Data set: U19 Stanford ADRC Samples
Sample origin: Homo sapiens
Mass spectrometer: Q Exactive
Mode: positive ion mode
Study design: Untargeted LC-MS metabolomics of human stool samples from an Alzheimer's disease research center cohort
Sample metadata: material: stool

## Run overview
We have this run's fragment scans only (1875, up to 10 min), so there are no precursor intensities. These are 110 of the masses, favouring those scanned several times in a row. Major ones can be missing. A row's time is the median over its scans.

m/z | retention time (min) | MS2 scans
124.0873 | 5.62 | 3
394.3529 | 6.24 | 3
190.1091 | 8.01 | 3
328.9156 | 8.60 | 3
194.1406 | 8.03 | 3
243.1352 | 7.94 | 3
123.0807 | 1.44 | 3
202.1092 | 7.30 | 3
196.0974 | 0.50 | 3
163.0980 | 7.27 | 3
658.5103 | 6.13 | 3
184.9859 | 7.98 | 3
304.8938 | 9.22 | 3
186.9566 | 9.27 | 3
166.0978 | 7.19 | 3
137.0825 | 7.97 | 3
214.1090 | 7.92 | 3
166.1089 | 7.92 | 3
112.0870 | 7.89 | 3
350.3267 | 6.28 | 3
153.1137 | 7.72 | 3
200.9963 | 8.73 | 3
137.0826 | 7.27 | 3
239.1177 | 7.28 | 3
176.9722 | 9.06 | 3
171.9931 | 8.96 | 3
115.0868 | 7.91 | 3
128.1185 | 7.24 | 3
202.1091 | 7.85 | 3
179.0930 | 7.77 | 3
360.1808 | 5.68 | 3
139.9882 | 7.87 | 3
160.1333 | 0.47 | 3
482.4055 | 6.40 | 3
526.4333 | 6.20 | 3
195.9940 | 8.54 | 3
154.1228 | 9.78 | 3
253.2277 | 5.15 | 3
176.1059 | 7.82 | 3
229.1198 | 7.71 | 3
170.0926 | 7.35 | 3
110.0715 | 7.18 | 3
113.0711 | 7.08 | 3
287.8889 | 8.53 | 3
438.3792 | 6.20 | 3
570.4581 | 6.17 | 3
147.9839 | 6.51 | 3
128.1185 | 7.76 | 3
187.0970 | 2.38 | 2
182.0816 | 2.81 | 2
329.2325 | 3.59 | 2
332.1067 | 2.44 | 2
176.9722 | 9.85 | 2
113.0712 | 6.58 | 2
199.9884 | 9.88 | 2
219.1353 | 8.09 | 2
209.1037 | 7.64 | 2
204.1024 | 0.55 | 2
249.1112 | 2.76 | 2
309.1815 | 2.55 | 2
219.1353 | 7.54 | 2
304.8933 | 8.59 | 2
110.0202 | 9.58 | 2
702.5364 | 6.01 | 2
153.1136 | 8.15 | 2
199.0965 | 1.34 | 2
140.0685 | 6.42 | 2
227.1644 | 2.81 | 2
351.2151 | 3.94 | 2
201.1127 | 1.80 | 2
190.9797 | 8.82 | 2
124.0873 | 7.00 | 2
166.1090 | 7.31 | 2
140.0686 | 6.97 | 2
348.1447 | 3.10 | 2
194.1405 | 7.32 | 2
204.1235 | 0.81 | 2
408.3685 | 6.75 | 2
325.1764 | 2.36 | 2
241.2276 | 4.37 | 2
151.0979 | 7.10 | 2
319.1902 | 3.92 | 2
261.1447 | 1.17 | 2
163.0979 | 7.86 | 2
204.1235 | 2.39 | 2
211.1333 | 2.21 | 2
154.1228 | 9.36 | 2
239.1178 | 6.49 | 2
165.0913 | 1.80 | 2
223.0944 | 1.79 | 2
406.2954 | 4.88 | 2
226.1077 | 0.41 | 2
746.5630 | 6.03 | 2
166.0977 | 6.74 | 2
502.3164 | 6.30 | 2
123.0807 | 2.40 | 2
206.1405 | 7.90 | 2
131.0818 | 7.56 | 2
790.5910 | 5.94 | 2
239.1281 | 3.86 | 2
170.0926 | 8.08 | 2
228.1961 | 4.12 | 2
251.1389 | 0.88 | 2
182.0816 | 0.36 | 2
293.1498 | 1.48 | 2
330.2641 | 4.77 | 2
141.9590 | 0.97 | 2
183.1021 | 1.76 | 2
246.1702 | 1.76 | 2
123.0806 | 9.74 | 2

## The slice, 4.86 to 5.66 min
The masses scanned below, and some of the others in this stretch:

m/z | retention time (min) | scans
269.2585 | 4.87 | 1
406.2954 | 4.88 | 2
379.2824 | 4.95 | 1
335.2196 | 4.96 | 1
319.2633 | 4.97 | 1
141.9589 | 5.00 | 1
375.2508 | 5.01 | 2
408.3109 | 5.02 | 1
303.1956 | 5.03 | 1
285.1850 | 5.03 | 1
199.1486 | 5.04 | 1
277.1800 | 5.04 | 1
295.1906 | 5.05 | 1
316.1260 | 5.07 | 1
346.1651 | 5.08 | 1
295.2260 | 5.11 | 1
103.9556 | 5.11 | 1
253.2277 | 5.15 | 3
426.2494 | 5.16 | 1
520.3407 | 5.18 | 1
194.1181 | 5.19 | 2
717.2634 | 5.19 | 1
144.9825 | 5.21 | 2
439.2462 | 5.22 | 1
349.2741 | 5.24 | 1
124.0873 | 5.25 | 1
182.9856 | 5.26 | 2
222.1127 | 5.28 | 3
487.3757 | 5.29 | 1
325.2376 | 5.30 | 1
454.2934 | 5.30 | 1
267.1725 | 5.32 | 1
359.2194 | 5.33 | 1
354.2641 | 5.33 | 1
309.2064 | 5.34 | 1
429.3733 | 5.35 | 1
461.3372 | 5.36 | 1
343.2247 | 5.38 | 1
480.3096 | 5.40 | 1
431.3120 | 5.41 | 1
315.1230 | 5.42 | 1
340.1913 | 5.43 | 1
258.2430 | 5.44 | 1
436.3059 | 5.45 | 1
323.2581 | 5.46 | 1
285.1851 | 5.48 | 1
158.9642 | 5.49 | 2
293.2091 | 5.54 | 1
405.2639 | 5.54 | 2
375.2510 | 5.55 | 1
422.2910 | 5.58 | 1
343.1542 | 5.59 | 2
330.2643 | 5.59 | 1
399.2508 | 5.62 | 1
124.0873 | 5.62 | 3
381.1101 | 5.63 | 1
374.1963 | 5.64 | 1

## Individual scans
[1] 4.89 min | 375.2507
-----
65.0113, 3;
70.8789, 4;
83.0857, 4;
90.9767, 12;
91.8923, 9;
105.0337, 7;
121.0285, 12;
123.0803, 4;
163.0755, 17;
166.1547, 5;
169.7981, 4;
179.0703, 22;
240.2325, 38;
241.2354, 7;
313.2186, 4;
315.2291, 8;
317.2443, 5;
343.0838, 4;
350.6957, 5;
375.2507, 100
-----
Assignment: Best ion formula, uncertain: C21H36NaO4+. This scan alone may not settle the call.

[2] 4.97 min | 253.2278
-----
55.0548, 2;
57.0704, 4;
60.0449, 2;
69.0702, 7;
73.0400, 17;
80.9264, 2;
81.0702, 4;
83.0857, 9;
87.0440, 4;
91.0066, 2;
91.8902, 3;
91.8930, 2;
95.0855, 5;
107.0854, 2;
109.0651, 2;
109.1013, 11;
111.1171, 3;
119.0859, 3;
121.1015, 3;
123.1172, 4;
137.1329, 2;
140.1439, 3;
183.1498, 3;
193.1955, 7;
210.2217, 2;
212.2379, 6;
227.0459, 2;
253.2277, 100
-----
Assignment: Best ion formula, uncertain: C15H29N2O+. (p = 0.80).
Assigned peaks: 55.0548 C4H7+; 57.0704 C4H9+; 60.0449 C2H6NO+; 69.0702 C5H9+; 73.0400 C2H5N2O+; 81.0702 C6H9+; 83.0857 C6H11+; 95.0855 C7H11+; 107.0854 C8H11+; 109.0651 C7H9O+; 109.1013 C8H13+; 111.1171 C8H15+; 119.0859 C9H11+; 121.1015 C9H13+; 123.1172 C9H15+; 137.1329 C10H17+; 140.1439 C9H18N+; 183.1498 C10H19N2O+ (C5H10 lost); 193.1955 C14H25+ (CH4N2O lost); 210.2217 C14H28N+ (HNCO lost); 253.2277 C15H29N2O+ precursor

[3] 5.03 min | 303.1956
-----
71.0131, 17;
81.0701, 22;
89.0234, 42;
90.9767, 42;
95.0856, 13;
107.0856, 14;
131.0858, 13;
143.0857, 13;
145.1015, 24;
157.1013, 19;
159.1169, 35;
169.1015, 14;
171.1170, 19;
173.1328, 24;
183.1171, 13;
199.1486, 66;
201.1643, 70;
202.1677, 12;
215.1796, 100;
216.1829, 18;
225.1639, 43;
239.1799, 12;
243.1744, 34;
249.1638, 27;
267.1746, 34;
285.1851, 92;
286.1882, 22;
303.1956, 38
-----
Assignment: Ion formula C19H27O3+; adduct and structure open. (p = 1.00).
Assigned peaks: 71.0131 C3H3O2+; 81.0701 C6H9+; 89.0234 C3H5O3+; 95.0856 C7H11+; 107.0856 C8H11+; 131.0858 C10H11+; 143.0857 C11H11+; 145.1015 C11H13+; 157.1013 C12H13+; 159.1169 C12H15+; 169.1015 C13H13+; 171.1170 C13H15+; 173.1328 C13H17+; 183.1171 C14H15+; 199.1486 C15H19+; 201.1643 C15H21+; 215.1796 C16H23+ (C3H4O3 lost); 225.1639 C17H21+ (C2H6O3 lost); 239.1799 C18H23+ (CH2O2 + H2O lost); 243.1744 C17H23O+ (C2H4O2 lost); 249.1638 C19H21+ (3 H2O lost); 267.1746 C19H23O+ (2 H2O lost); 285.1851 C19H25O2+ (H2O lost); 303.1956 C19H27O3+ precursor

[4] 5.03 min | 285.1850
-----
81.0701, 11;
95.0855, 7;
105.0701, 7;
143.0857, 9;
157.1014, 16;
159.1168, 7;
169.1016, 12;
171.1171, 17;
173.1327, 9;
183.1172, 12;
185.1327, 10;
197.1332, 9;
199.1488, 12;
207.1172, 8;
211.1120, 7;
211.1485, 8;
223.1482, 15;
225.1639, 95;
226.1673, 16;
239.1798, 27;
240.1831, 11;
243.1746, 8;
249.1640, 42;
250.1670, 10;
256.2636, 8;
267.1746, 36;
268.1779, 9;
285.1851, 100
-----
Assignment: Ion formula C19H25O2+; adduct and structure open. (p = 1.00).
Assigned peaks: 81.0701 C6H9+; 95.0855 C7H11+; 105.0701 C8H9+; 143.0857 C11H11+; 157.1014 C12H13+; 159.1168 C12H15+; 169.1016 C13H13+; 171.1171 C13H15+; 173.1327 C13H17+; 183.1172 C14H15+; 185.1327 C14H17+; 197.1332 C15H17+ (C4H8O2 lost); 199.1488 C15H19+ (C4H6O2 lost); 207.1172 C16H15+; 211.1120 C15H15O+ (C4H10O lost); 211.1485 C16H19+ (C3H6O2 lost); 223.1482 C17H19+ (C2H6O2 lost); 225.1639 C17H21+ (C2H4O2 lost); 239.1798 C18H23+ (CH2O2 lost); 243.1746 C17H23O+ (C2H2O lost); 249.1640 C19H21+ (2 H2O lost); 267.1746 C19H23O+ (H2O lost); 285.1851 C19H25O2+ precursor

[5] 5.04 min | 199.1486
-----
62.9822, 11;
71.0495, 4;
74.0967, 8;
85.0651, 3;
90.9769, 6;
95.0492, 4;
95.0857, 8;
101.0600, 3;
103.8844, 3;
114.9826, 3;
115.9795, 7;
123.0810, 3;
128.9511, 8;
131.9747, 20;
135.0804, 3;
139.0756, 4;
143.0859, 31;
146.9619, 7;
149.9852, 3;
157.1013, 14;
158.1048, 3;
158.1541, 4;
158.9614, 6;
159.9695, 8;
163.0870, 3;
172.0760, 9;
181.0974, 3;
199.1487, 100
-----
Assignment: Best ion formula, uncertain: C15H19+. May be an in-source fragment.

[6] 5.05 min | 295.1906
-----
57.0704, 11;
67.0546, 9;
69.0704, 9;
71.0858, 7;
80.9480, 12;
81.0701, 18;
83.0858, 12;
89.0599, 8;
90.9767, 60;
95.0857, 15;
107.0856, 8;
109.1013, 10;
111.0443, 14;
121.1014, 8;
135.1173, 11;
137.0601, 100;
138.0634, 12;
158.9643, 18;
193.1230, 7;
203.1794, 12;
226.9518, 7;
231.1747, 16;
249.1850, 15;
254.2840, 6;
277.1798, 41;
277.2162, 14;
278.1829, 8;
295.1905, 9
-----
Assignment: [M+H]+ of C17H26O4; a weak lead is 6-Gingerol, CCCCCC(O)CC(=O)CCc1ccc(O)c(OC)c1 or something close to it. (p = 0.63).
Structure candidates for C17H26O4 [M+H]+, most likely first: 6-Gingerol, CCCCCC(O)CC(=O)CCc1ccc(O)c(OC)c1 0.35; Nordihydrocapsiate, COc1cc(COC(=O)CCCCCC(C)C)ccc1O 0.04; other 0.61
Assigned peaks: 57.0704 C4H9+; 67.0546 C5H7+; 69.0704 C5H9+; 71.0858 C5H11+; 81.0701 C6H9+; 83.0858 C6H11+; 95.0857 C7H11+; 107.0856 C8H11+; 109.1013 C8H13+; 111.0443 C6H7O2+; 121.1014 C9H13+; 135.1173 C10H15+; 137.0601 C8H9O2+; 193.1230 C12H17O2+; 203.1794 C15H23+ (C2H4O4 lost); 231.1747 C16H23O+ (CH2O2 + H2O lost); 249.1850 C16H25O2+ (CH2O2 lost); 277.1798 C17H25O3+ (H2O lost); 295.1905 C17H27O4+ precursor

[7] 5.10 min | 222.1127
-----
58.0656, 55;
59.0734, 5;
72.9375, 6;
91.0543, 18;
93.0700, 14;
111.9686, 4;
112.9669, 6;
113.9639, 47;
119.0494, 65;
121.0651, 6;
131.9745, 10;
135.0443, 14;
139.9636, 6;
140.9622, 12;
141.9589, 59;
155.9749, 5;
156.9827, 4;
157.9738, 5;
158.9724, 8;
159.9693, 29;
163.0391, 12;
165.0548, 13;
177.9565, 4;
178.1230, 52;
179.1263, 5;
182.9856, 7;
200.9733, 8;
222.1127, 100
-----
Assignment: Best ion formula, uncertain: C12H16NO3+. (p = 0.85).
Assigned peaks: 58.0656 C3H8N+; 91.0543 C7H7+; 93.0700 C7H9+; 119.0494 C8H7O+; 121.0651 C8H9O+; 135.0443 C8H7O2+ (C4H9NO lost); 163.0391 C9H7O3+ (C3H9N lost); 165.0548 C9H9O3+ (C3H7N lost); 178.1230 C11H16NO+ (CO2 lost); 222.1127 C12H16NO3+ precursor

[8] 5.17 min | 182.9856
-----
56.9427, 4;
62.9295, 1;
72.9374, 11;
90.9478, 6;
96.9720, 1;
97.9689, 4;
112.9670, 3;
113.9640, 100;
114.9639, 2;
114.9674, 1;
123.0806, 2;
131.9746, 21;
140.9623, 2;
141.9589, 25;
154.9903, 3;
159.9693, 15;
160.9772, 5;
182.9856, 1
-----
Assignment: Likely inorganic or metal-containing ion. (p = 0.80)

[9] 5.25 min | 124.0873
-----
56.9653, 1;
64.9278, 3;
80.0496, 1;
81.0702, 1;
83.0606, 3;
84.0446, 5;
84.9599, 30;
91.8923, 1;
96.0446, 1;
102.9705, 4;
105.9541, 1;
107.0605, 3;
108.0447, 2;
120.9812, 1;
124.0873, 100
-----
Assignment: Best ion formula, uncertain: C6H10N3+. May be an in-source fragment.

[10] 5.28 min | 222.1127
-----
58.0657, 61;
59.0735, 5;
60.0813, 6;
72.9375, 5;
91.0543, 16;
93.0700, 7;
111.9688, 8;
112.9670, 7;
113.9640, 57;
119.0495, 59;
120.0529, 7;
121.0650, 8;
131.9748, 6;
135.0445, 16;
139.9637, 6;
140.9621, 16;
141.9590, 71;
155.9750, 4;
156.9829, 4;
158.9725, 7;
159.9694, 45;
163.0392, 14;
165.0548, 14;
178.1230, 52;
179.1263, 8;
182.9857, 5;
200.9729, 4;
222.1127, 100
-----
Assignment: Best ion formula, uncertain: C12H16NO3+. (p = 0.85).
Assigned peaks: 58.0657 C3H8N+; 60.0813 C3H10N+; 91.0543 C7H7+; 93.0700 C7H9+; 119.0495 C8H7O+; 121.0650 C8H9O+; 135.0445 C8H7O2+ (C4H9NO lost); 163.0392 C9H7O3+ (C3H9N lost); 165.0548 C9H9O3+ (C3H7N lost); 178.1230 C11H16NO+ (CO2 lost); 222.1127 C12H16NO3+ precursor

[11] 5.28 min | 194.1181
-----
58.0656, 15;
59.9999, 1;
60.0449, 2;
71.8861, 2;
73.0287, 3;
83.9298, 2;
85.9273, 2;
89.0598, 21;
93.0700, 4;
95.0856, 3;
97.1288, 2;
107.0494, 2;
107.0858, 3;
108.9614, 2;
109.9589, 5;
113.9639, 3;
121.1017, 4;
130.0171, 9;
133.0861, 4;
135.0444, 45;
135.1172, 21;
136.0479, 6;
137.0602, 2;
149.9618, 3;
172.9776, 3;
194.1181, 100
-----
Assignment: Best ion formula, uncertain: C11H16NO2+. (p = 0.80).
Assigned peaks: 58.0656 C3H8N+; 73.0287 C3H5O2+; 93.0700 C7H9+; 95.0856 C7H11+ (C4H5NO2 lost); 107.0494 C7H7O+ (C4H9NO lost); 107.0858 C8H11+ (C3H5NO2 lost); 121.1017 C9H13+ (C2H3NO2 lost); 135.0444 C8H7O2+ (C3H9N lost); 135.1172 C10H15+ (CHNO2 lost); 137.0602 C8H9O2+ (C3H7N lost); 194.1181 C11H16NO2+ precursor

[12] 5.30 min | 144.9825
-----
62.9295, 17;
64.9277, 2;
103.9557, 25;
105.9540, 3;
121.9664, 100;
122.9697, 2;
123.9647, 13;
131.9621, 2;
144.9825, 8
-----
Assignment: Likely inorganic or metal-containing ion. (p = 0.80)

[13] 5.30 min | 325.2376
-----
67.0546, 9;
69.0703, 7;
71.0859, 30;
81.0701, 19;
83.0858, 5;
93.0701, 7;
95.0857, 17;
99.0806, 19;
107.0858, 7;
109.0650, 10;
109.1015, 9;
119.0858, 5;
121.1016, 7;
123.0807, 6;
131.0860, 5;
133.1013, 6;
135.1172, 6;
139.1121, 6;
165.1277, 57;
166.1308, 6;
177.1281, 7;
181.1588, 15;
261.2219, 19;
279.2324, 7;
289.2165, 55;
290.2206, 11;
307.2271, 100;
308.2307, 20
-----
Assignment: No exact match. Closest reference: FA 18:2;O ([M+H]+ 297.2424), shifted by +27.9949 (+CO). 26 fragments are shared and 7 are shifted. Ion C19H33O4+, neutral C19H32O4. The scaffold is a hypothesis.
Assigned peaks: 67.0546 C5H7+; 69.0703 C5H9+; 71.0859 C5H11+; 81.0701 C6H9+; 83.0858 C6H11+; 93.0701 C7H9+; 95.0857 C7H11+; 99.0806 C6H11O+; 107.0858 C8H11+; 109.0650 C7H9O+; 109.1015 C8H13+; 119.0858 C9H11+; 121.1016 C9H13+; 123.0807 C8H11O+; 131.0860 C10H11+; 133.1013 C10H13+; 135.1172 C10H15+; 165.1277 C11H17O+; 177.1281 C12H17O+; 181.1588 C12H21O+; 261.2219 C18H29O+ (CH2O2 + H2O lost); 279.2324 C18H31O2+ (CH2O2 lost); 289.2165 C19H29O2+ (2 H2O lost); 307.2271 C19H31O3+ (H2O lost)

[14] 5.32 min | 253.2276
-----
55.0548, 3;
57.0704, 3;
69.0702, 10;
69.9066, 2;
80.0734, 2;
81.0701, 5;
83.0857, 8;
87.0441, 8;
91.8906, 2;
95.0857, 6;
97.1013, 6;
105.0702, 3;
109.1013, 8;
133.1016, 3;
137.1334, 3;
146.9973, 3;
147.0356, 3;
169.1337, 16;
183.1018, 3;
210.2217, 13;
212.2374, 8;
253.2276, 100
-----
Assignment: Best ion formula, uncertain: C15H29N2O+. (p = 0.62).
Assigned peaks: 55.0548 C4H7+; 57.0704 C4H9+; 69.0702 C5H9+; 81.0701 C6H9+; 83.0857 C6H11+; 95.0857 C7H11+; 97.1013 C7H13+; 105.0702 C8H9+; 109.1013 C8H13+; 133.1016 C10H13+; 137.1334 C10H17+; 169.1337 C9H17N2O+ (C6H12 lost); 210.2217 C14H28N+ (HNCO lost); 253.2276 C15H29N2O+ precursor

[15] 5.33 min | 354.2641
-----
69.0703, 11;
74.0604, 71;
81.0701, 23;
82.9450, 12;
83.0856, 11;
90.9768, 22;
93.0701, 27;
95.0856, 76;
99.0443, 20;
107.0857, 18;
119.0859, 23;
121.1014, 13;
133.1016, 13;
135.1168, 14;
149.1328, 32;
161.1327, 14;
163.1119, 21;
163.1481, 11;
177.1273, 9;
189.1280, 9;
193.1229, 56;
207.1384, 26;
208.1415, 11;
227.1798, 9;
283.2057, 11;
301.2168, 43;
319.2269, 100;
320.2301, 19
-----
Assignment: Ion formula C20H36NO4+; adduct and structure open. (p = 1.00).
Assigned peaks: 69.0703 C5H9+; 81.0701 C6H9+; 83.0856 C6H11+; 93.0701 C7H9+; 95.0856 C7H11+; 99.0443 C5H7O2+; 107.0857 C8H11+; 119.0859 C9H11+; 121.1014 C9H13+; 133.1016 C10H13+; 135.1168 C10H15+; 149.1328 C11H17+; 161.1327 C12H17+; 163.1119 C11H15O+; 163.1481 C12H19+; 177.1273 C12H17O+; 189.1280 C13H17O+; 193.1229 C12H17O2+; 207.1384 C13H19O2+; 227.1798 C17H23+; 283.2057 C20H27O+; 301.2168 C20H29O2+ (2 H2O + NH3 lost); 319.2269 C20H31O3+ (H2O + NH3 lost)

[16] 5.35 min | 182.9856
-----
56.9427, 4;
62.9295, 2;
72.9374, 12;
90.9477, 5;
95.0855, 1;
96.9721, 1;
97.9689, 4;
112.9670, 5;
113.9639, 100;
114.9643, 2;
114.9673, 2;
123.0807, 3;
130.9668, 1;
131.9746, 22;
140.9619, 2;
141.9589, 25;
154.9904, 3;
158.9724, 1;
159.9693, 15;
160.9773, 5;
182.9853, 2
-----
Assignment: Likely inorganic or metal-containing ion. (p = 0.80)

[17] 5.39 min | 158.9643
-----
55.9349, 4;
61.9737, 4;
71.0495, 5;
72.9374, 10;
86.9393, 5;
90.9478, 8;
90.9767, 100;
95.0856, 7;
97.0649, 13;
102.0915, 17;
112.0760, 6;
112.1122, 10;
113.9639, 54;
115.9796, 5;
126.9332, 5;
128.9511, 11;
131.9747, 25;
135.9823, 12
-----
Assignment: Likely salt cluster ion. (p = 0.80)

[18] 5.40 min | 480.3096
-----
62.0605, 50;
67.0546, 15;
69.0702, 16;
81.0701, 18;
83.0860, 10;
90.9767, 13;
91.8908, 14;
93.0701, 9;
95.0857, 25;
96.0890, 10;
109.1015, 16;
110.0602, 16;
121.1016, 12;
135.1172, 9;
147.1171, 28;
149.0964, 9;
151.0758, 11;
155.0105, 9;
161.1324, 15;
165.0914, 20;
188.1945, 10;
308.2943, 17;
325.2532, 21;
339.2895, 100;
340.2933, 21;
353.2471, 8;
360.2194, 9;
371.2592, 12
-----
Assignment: Fragments are those of a lysophosphatidylethanolamine. Mass fits LPE 18:1, C23H46NO7P, as [M+H]+.
Assigned peaks: 62.0605 C2H8NO+; 67.0546 C5H7+; 69.0702 C5H9+; 81.0701 C6H9+; 83.0860 C6H11+; 93.0701 C7H9+; 95.0857 C7H11+; 109.1015 C8H13+; 110.0602 C6H8NO+; 121.1016 C9H13+; 135.1172 C10H15+; 147.1171 C11H15+; 149.0964 C10H13O+; 151.0758 C9H11O2+; 155.0105 C3H8O5P+; 161.1324 C12H17+; 165.0914 C10H13O2+; 308.2943 C20H38NO+; 339.2895 C21H39O3+; 353.2471 C17H38O5P+

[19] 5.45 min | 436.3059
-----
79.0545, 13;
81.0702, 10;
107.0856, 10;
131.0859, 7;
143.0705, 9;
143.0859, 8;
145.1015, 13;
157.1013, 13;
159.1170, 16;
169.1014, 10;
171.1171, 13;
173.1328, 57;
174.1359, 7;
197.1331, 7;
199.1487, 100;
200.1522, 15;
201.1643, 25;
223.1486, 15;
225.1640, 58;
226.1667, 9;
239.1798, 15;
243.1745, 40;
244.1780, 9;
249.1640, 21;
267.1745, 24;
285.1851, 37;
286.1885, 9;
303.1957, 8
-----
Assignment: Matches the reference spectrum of Simvastatin. Formula C25H38O5, ion [M+NH4]+, structure C1(O)CC(=O)OC(CCC2C(C)C=CC3=CC(C)CC(OC(=O)C(C)(C)CC)C32)C1. (Organoheterocyclic compounds > Lactones).
Assigned peaks: 79.0545 C6H7+; 81.0702 C6H9+; 107.0856 C8H11+; 131.0859 C10H11+; 143.0705 C7H11O3+; 143.0859 C11H11+; 145.1015 C11H13+; 157.1013 C12H13+; 159.1170 C12H15+; 169.1014 C13H13+; 171.1171 C13H15+; 173.1328 C13H17+; 197.1331 C15H17+; 199.1487 C15H19+; 201.1643 C15H21+; 223.1486 C17H19+; 225.1640 C17H21+; 239.1798 C18H23+; 243.1745 C17H23O+; 303.1957 C19H27O3+

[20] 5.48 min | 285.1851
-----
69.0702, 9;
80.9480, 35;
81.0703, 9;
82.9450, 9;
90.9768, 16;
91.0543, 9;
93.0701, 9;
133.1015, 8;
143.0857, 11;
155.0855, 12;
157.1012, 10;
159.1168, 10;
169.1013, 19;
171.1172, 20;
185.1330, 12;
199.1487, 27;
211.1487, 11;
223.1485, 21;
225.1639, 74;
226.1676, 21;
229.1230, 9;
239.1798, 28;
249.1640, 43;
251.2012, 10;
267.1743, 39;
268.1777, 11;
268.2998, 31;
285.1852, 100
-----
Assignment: Ion formula C19H25O2+; adduct and structure open. (p = 1.00).
Assigned peaks: 69.0702 C5H9+; 81.0703 C6H9+; 91.0543 C7H7+; 93.0701 C7H9+; 133.1015 C10H13+; 143.0857 C11H11+; 155.0855 C12H11+; 157.1012 C12H13+; 159.1168 C12H15+; 169.1013 C13H13+; 171.1172 C13H15+; 185.1330 C14H17+; 199.1487 C15H19+ (C4H6O2 lost); 211.1487 C16H19+ (C3H6O2 lost); 223.1485 C17H19+ (C2H6O2 lost); 225.1639 C17H21+ (C2H4O2 lost); 229.1230 C15H17O2+ (C4H8 lost); 239.1798 C18H23+ (CH2O2 lost); 249.1640 C19H21+ (2 H2O lost); 267.1743 C19H23O+ (H2O lost); 285.1852 C19H25O2+ precursor

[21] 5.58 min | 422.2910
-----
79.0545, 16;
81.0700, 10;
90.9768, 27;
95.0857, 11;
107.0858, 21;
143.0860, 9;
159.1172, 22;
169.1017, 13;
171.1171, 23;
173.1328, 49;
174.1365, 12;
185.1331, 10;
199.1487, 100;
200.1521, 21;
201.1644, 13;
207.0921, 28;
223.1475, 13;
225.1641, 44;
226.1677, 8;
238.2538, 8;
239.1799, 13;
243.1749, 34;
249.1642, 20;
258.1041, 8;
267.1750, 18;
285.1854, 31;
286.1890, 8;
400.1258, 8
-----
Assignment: Tentative: lovastatin (C24H36O5, [M+NH4]+), CCC(C)C(=O)OC1CC(C)C=C2C=CC(C)C(CCC3CC(O)CC(=O)O3)C21, or a close isomer. Belongs to Organoheterocyclic compounds > Lactones.
Assigned peaks: 79.0545 C6H7+; 81.0700 C6H9+; 95.0857 C7H11+; 107.0858 C8H11+; 143.0860 C11H11+; 159.1172 C12H15+; 169.1017 C13H13+; 171.1171 C13H15+; 173.1328 C13H17+; 185.1331 C14H17+; 199.1487 C15H19+; 201.1644 C15H21+; 225.1641 C17H21+; 243.1749 C17H23O+

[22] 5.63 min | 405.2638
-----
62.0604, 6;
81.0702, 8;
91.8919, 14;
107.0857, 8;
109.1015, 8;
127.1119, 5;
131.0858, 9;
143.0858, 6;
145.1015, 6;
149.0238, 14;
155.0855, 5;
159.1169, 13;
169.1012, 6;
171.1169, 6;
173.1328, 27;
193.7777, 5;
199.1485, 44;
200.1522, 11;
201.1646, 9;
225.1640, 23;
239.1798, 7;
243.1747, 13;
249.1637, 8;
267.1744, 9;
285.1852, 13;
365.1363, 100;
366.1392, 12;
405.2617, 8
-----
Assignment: Comes out with scan 21, and the two masses fit one molecule, C24H36O5, as [M+NH4]+ there and [M+H]+ here. So this ion is probably C24H37O5+.
Assigned peaks: 81.0702 C6H9+; 107.0857 C8H11+; 109.1015 C8H13+; 127.1119 C8H15O+; 131.0858 C10H11+; 143.0858 C11H11+; 145.1015 C11H13+; 149.0238 C8H5O3+; 155.0855 C12H11+; 159.1169 C12H15+; 169.1012 C13H13+; 171.1169 C13H15+; 173.1328 C13H17+; 199.1485 C15H19+; 201.1646 C15H21+; 225.1640 C17H21+; 239.1798 C18H23+; 243.1747 C17H23O+; 285.1852 C19H25O2+; 405.2617 C24H37O5+ precursor

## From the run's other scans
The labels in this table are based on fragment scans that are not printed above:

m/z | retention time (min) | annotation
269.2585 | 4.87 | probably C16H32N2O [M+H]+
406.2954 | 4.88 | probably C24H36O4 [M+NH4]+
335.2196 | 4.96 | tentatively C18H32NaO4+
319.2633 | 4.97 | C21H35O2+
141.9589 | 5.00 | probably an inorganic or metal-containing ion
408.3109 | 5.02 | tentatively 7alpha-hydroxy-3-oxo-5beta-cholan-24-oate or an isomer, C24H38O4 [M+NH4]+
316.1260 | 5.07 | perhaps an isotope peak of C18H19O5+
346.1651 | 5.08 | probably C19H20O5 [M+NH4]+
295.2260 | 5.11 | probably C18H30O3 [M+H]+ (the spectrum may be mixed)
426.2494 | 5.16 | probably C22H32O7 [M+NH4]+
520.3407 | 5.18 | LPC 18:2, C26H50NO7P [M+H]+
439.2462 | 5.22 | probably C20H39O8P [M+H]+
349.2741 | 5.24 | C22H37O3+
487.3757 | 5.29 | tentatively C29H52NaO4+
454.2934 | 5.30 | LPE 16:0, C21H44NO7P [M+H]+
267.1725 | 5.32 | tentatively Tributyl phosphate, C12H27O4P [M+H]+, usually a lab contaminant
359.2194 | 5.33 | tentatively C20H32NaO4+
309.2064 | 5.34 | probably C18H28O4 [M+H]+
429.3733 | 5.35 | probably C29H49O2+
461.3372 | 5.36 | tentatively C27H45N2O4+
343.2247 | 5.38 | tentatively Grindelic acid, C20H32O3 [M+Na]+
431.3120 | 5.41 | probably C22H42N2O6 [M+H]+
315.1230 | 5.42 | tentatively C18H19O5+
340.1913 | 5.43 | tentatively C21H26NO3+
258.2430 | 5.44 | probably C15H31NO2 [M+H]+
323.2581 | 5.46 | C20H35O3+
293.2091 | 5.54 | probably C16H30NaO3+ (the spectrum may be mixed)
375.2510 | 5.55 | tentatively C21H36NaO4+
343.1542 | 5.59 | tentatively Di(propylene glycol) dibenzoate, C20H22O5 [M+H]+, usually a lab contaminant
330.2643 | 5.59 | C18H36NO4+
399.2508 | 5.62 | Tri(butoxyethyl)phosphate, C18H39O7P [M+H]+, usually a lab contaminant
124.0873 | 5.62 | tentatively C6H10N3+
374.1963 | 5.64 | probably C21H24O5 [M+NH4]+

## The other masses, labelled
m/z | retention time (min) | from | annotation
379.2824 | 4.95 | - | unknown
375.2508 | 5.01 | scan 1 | tentatively C21H36NaO4+
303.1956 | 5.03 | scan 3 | C19H27O3+
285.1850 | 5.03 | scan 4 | C19H25O2+
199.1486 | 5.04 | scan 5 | tentatively C15H19+
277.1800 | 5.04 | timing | probably [M+H-H2O]+ of the molecule that gives 295.1906 (tentatively 6-Gingerol or an isomer)
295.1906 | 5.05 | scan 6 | tentatively 6-Gingerol or an isomer, C17H26O4 [M+H]+
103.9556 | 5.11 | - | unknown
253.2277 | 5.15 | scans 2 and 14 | tentatively C15H29N2O+
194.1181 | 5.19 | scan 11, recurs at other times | tentatively C11H16NO2+ (perhaps background, or a peak's tail)
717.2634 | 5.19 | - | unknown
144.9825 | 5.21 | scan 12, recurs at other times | probably an inorganic or metal-containing ion (perhaps background, or a peak's tail)
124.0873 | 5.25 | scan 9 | tentatively C6H10N3+
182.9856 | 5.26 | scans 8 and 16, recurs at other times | probably an inorganic or metal-containing ion (perhaps background, or a peak's tail)
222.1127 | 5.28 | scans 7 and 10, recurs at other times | tentatively C12H16NO3+ (perhaps background, or a peak's tail)
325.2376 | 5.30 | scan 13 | probably C19H32O4 [M+H]+
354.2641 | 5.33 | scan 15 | C20H36NO4+
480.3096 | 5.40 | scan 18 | LPE 18:1, C23H46NO7P [M+H]+
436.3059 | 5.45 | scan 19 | putatively Simvastatin, C25H38O5 [M+NH4]+
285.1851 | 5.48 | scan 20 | C19H25O2+
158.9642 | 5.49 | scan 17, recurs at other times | probably a salt cluster ion (perhaps background, or a peak's tail)
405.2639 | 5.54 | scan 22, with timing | probably [M+H]+ of the molecule that gives 422.2910 (tentatively lovastatin or an isomer)
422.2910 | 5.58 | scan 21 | tentatively lovastatin or an isomer, C24H36O5 [M+NH4]+
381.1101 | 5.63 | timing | probably [M+K]+ of the molecule that gives 343.1542 (tentatively Di(propylene glycol) dibenzoate), usually a lab contaminant

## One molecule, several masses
- At 5.05 min, 2 masses probably come from one molecule, tentatively 6-Gingerol or an isomer (C17H26O4): 295.1906 [M+H]+ and 277.1800 [M+H-H2O]+.
- At 5.58 min, 2 masses probably come from one molecule, tentatively lovastatin or an isomer (C24H36O5): 422.2910 [M+NH4]+ and 405.2639 [M+H]+.
- At 5.59 min, 2 masses probably come from one molecule, tentatively Di(propylene glycol) dibenzoate (C20H22O5), usually a lab contaminant: 343.1542 [M+H]+ and 381.1101 [M+K]+.